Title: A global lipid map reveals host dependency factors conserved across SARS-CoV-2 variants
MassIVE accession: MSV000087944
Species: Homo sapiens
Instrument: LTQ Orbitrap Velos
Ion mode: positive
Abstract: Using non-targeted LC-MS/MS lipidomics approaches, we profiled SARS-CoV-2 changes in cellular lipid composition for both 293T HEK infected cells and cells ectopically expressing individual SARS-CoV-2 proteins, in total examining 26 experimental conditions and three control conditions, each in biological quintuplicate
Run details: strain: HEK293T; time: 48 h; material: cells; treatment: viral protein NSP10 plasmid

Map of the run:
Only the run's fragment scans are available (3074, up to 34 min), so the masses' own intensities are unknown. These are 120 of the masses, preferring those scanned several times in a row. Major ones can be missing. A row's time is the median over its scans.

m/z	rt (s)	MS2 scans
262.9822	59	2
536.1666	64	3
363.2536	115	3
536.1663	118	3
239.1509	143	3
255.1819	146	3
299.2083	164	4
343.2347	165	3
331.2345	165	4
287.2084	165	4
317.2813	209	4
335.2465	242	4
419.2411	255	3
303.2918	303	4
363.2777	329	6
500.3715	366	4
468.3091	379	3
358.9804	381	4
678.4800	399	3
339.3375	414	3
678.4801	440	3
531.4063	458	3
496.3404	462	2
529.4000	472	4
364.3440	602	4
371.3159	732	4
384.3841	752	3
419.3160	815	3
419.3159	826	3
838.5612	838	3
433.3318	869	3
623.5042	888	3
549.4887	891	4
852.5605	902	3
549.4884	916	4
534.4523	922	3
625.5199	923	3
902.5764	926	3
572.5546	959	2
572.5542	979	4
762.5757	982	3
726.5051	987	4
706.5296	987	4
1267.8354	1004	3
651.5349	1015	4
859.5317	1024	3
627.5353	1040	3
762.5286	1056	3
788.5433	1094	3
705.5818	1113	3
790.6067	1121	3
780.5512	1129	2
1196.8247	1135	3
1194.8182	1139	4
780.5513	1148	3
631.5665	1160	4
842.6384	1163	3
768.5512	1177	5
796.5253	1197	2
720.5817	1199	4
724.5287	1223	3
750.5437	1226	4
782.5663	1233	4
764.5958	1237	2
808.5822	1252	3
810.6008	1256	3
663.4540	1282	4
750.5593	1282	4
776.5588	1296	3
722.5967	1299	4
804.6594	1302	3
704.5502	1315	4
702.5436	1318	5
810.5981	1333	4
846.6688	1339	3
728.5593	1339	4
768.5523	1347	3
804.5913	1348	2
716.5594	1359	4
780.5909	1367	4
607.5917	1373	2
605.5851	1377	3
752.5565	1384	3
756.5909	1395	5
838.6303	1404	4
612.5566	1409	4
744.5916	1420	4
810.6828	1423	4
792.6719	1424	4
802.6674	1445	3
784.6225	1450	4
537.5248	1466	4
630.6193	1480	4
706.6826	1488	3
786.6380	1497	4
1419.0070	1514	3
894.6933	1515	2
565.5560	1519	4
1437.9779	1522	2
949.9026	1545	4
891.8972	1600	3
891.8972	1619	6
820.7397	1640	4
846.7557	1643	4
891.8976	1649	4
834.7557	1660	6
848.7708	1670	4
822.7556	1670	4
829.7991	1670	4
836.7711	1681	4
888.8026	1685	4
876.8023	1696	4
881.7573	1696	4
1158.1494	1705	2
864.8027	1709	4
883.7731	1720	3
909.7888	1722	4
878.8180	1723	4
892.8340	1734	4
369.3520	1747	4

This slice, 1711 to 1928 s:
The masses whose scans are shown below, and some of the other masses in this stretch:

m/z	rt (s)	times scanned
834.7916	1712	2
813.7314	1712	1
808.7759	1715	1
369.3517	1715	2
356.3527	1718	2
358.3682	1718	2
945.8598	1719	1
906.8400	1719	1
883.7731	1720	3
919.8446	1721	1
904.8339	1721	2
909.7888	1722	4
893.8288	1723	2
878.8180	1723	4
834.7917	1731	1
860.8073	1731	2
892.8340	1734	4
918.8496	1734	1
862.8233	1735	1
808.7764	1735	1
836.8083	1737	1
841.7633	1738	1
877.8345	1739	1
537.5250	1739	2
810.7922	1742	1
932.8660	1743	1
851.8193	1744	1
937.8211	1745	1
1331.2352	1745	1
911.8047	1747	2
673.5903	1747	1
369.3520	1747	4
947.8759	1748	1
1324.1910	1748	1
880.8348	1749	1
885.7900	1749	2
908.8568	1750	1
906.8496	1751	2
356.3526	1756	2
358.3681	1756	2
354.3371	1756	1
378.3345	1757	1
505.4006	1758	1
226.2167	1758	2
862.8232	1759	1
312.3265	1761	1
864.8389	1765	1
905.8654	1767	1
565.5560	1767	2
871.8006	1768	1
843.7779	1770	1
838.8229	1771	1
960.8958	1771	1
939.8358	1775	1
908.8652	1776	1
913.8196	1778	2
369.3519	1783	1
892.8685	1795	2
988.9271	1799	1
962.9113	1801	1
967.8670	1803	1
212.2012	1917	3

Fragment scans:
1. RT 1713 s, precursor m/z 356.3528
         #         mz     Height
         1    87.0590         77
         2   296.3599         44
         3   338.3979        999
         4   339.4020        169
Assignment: The ion is C22H46NO2+. Some main peaks are unassigned, so the spectrum may be mixed.

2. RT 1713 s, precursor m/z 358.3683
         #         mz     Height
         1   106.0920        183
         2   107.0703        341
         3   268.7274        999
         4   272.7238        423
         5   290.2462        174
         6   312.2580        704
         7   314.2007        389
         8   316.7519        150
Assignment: Tentative composition C22H48NO2+.

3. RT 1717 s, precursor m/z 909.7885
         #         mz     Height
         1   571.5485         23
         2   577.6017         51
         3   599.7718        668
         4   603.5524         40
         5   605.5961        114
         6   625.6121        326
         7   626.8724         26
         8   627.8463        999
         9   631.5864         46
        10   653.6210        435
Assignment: The ion is C57H106NaO6+. This scan alone may not settle the call.

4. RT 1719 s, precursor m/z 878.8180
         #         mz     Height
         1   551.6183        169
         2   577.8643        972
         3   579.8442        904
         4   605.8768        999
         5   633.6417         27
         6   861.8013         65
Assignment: Tentative composition C55H108NO6+. This scan alone may not settle the call. Some main peaks are unassigned, so the spectrum may be mixed.

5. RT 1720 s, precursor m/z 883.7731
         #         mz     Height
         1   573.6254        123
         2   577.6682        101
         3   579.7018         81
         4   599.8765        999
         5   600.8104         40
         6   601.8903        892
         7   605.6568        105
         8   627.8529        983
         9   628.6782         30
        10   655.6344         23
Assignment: The ion is C55H104NaO6+. This scan alone may not settle the call. Some main peaks are unassigned, so the spectrum may be mixed.

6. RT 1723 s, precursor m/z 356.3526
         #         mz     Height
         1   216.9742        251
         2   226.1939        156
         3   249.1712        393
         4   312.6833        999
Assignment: The ion is C22H46NO2+. Some main peaks are unassigned, so the spectrum may be mixed.

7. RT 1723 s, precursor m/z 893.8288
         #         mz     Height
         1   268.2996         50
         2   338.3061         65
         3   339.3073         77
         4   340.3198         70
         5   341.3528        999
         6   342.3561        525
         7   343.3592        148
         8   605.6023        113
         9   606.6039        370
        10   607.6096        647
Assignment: Tentative composition C55H109N2O6+. Another ion of the same compound would help confirm this.

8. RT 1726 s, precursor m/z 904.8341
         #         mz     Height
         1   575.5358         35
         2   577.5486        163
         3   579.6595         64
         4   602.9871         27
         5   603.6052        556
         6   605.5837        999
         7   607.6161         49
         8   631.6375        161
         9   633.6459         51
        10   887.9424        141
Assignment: Tentative composition C57H110NO6+. This scan alone may not settle the call.

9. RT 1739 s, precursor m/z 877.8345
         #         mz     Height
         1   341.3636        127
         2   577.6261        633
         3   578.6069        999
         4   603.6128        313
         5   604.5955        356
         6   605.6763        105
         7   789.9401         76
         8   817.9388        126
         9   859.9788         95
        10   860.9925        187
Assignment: Tentative composition C55H109N2O5+. This scan alone may not settle the call.

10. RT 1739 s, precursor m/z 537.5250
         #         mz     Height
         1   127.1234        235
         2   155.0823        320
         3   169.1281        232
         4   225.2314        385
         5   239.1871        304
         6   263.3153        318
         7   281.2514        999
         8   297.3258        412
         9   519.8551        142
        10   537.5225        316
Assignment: Fragments with one fitting formula: 155.0823 C7H11N2O2+, 127.1234 C7H15N2+.

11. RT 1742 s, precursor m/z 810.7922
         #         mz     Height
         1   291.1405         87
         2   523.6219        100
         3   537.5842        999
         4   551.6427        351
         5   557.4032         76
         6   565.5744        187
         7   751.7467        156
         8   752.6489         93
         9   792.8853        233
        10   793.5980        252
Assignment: Tentative composition C51H104NO5+.

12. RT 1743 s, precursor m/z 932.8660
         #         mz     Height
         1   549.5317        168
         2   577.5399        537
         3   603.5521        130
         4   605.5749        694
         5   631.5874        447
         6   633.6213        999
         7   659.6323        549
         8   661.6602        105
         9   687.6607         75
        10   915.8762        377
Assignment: The ion is C59H114NO6+. This scan alone may not settle the call.

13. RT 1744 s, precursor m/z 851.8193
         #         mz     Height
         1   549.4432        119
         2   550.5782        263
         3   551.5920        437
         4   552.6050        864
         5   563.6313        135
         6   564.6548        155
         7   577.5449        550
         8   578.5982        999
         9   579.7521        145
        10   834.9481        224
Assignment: Tentative composition C53H107N2O5+. This scan alone may not settle the call.

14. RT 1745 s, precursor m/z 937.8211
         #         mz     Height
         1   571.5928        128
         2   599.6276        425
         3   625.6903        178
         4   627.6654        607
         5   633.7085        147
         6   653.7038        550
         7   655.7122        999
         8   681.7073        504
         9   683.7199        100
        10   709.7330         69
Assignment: Tentative composition C61H109O6+. This scan alone may not settle the call.

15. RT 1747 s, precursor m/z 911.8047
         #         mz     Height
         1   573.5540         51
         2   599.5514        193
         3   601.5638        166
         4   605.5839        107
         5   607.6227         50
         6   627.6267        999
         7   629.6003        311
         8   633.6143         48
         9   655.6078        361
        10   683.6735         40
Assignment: Tentative composition C57H108NaO6+. This scan alone may not settle the call.

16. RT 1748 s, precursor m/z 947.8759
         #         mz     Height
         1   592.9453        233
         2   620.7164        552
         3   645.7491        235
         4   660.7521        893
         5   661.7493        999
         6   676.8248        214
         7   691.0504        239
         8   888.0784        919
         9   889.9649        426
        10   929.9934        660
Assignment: Tentative composition C59H115N2O6+. Another ion of the same compound would help confirm this.

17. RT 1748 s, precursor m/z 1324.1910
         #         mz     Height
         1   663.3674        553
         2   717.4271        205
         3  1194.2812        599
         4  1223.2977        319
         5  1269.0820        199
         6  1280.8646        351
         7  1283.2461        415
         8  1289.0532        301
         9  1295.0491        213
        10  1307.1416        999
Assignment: The ion is C90H156NaO4+. Another ion of the same compound would help confirm this. Some main peaks are unassigned, so the spectrum may be mixed.

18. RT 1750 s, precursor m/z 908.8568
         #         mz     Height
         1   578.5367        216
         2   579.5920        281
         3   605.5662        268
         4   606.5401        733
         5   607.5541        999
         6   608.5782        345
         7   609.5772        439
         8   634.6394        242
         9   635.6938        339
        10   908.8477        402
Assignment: The ion is C57H112NO6+. What was isolated is the M+2 isotope of that ion.

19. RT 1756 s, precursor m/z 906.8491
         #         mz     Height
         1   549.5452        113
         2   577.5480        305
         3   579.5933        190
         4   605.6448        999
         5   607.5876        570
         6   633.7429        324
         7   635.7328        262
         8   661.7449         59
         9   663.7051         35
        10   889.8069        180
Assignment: Tentative composition C57H112NO6+.

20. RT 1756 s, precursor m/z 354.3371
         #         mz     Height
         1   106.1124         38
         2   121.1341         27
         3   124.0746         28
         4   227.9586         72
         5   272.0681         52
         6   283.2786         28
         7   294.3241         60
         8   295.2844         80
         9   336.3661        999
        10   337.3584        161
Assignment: Tentative composition C22H44NO2+. Some main peaks are unassigned, so the spectrum may be mixed.

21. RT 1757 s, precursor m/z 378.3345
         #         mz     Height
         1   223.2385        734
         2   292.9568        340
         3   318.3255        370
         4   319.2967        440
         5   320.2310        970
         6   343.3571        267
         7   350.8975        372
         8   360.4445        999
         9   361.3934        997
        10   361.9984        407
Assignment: The ion is C22H45NNaO2+. Another ion of the same compound would help confirm this. Some main peaks are unassigned, so the spectrum may be mixed.

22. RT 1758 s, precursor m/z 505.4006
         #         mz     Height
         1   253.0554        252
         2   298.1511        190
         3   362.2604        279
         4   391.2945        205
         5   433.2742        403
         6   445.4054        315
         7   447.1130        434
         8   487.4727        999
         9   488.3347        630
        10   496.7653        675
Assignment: Tentative composition C30H53N2O4+. This scan alone may not settle the call. Some main peaks are unassigned, so the spectrum may be mixed.

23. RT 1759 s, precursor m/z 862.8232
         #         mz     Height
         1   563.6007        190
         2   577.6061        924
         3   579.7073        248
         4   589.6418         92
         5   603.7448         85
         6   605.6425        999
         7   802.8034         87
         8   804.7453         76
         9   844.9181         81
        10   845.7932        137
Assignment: Tentative composition C55H108NO5+.

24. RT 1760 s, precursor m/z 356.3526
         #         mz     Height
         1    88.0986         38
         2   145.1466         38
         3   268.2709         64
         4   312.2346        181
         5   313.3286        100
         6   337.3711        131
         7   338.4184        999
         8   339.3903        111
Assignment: The ion is C22H46NO2+. Some main peaks are unassigned, so the spectrum may be mixed.

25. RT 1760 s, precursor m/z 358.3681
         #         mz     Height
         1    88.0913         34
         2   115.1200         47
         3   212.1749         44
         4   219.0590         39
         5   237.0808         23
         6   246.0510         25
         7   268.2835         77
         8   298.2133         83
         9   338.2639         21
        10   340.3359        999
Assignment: Tentative composition C22H48NO2+. This scan alone may not settle the call.

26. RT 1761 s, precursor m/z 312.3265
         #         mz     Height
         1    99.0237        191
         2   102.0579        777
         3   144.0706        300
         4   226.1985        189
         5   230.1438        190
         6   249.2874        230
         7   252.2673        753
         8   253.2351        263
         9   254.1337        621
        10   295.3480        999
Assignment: The ion is C20H42NO+. This scan alone may not settle the call. Some main peaks are unassigned, so the spectrum may be mixed.

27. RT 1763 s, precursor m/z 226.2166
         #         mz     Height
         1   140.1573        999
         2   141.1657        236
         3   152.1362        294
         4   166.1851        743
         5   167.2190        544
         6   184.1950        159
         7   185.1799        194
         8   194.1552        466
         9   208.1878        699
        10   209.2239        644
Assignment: Tentative composition C14H28NO+. This scan alone may not settle the call. Some main peaks are unassigned, so the spectrum may be mixed.

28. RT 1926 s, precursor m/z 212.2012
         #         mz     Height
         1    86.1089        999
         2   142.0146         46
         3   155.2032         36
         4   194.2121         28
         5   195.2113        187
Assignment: The ion is C13H26NO+.

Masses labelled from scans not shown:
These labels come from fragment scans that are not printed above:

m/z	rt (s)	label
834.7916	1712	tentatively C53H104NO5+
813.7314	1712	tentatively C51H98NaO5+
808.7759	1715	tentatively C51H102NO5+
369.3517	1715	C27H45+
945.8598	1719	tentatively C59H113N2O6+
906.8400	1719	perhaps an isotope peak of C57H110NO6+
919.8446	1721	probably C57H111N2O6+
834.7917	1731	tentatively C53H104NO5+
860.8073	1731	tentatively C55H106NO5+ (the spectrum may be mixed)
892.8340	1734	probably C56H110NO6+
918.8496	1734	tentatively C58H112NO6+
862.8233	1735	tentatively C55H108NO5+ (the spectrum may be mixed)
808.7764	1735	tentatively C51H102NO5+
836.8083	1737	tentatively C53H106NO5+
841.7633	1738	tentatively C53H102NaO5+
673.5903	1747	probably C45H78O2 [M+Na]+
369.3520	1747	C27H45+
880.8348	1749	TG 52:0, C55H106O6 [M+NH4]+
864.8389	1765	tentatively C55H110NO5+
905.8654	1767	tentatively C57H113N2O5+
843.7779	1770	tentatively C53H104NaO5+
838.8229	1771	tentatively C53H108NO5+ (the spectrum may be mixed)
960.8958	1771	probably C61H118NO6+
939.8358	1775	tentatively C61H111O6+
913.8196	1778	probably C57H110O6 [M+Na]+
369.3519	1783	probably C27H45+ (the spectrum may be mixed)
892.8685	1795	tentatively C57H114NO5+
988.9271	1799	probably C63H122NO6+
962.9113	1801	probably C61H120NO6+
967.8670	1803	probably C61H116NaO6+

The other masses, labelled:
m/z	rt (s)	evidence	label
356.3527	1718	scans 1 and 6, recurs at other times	probably C22H46NO2+ (the spectrum may be mixed) (perhaps background, or a peak's tail)
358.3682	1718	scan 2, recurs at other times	tentatively C22H48NO2+ (perhaps background, or a peak's tail)
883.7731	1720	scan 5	probably C55H104NaO6+ (the spectrum may be mixed)
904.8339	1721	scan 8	tentatively C57H110NO6+
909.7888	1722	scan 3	probably C57H106NaO6+
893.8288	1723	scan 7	tentatively C55H109N2O6+
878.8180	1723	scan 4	tentatively C55H108NO6+ (the spectrum may be mixed)
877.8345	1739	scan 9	tentatively C55H109N2O5+
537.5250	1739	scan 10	unassigned
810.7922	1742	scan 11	tentatively C51H104NO5+
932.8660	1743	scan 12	probably C59H114NO6+
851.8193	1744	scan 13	tentatively C53H107N2O5+
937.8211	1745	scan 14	tentatively C61H109O6+
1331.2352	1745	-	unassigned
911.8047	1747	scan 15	tentatively C57H108NaO6+
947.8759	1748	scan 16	tentatively C59H115N2O6+
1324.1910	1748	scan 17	probably C90H156NaO4+ (the spectrum may be mixed)
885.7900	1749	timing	probably [M+Na]+ of the molecule that gives 880.8348 (TG 52:0)
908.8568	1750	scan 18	perhaps an isotope peak of C57H112NO6+
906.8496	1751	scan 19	tentatively C57H112NO6+
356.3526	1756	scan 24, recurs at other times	probably C22H46NO2+ (the spectrum may be mixed) (perhaps background, or a peak's tail)
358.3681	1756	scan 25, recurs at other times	tentatively C22H48NO2+ (perhaps background, or a peak's tail)
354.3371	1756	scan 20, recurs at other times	tentatively C22H44NO2+ (the spectrum may be mixed) (perhaps background, or a peak's tail)
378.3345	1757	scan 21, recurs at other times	probably C22H45NNaO2+ (the spectrum may be mixed) (perhaps background, or a peak's tail)
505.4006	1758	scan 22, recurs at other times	tentatively C30H53N2O4+ (the spectrum may be mixed) (perhaps background, or a peak's tail)
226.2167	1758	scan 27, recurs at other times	tentatively C14H28NO+ (the spectrum may be mixed) (perhaps background, or a peak's tail)
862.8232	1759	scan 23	tentatively C55H108NO5+
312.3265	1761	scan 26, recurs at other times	probably C20H42NO+ (the spectrum may be mixed) (perhaps background, or a peak's tail)
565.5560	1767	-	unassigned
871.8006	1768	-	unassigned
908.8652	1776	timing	probably [M+NH4]+ of the molecule that gives 913.8196 (C57H110O6)
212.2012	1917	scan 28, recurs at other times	C13H26NO+ (perhaps background, or a peak's tail)

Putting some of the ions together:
- At 1749 s, 2 masses probably come from one molecule, TG 52:0 (C55H106O6): 880.8348 [M+NH4]+ and 885.7900 [M+Na]+.
- At 1778 s, 2 masses probably come from one molecule, C57H110O6: 913.8196 [M+Na]+ and 908.8652 [M+NH4]+.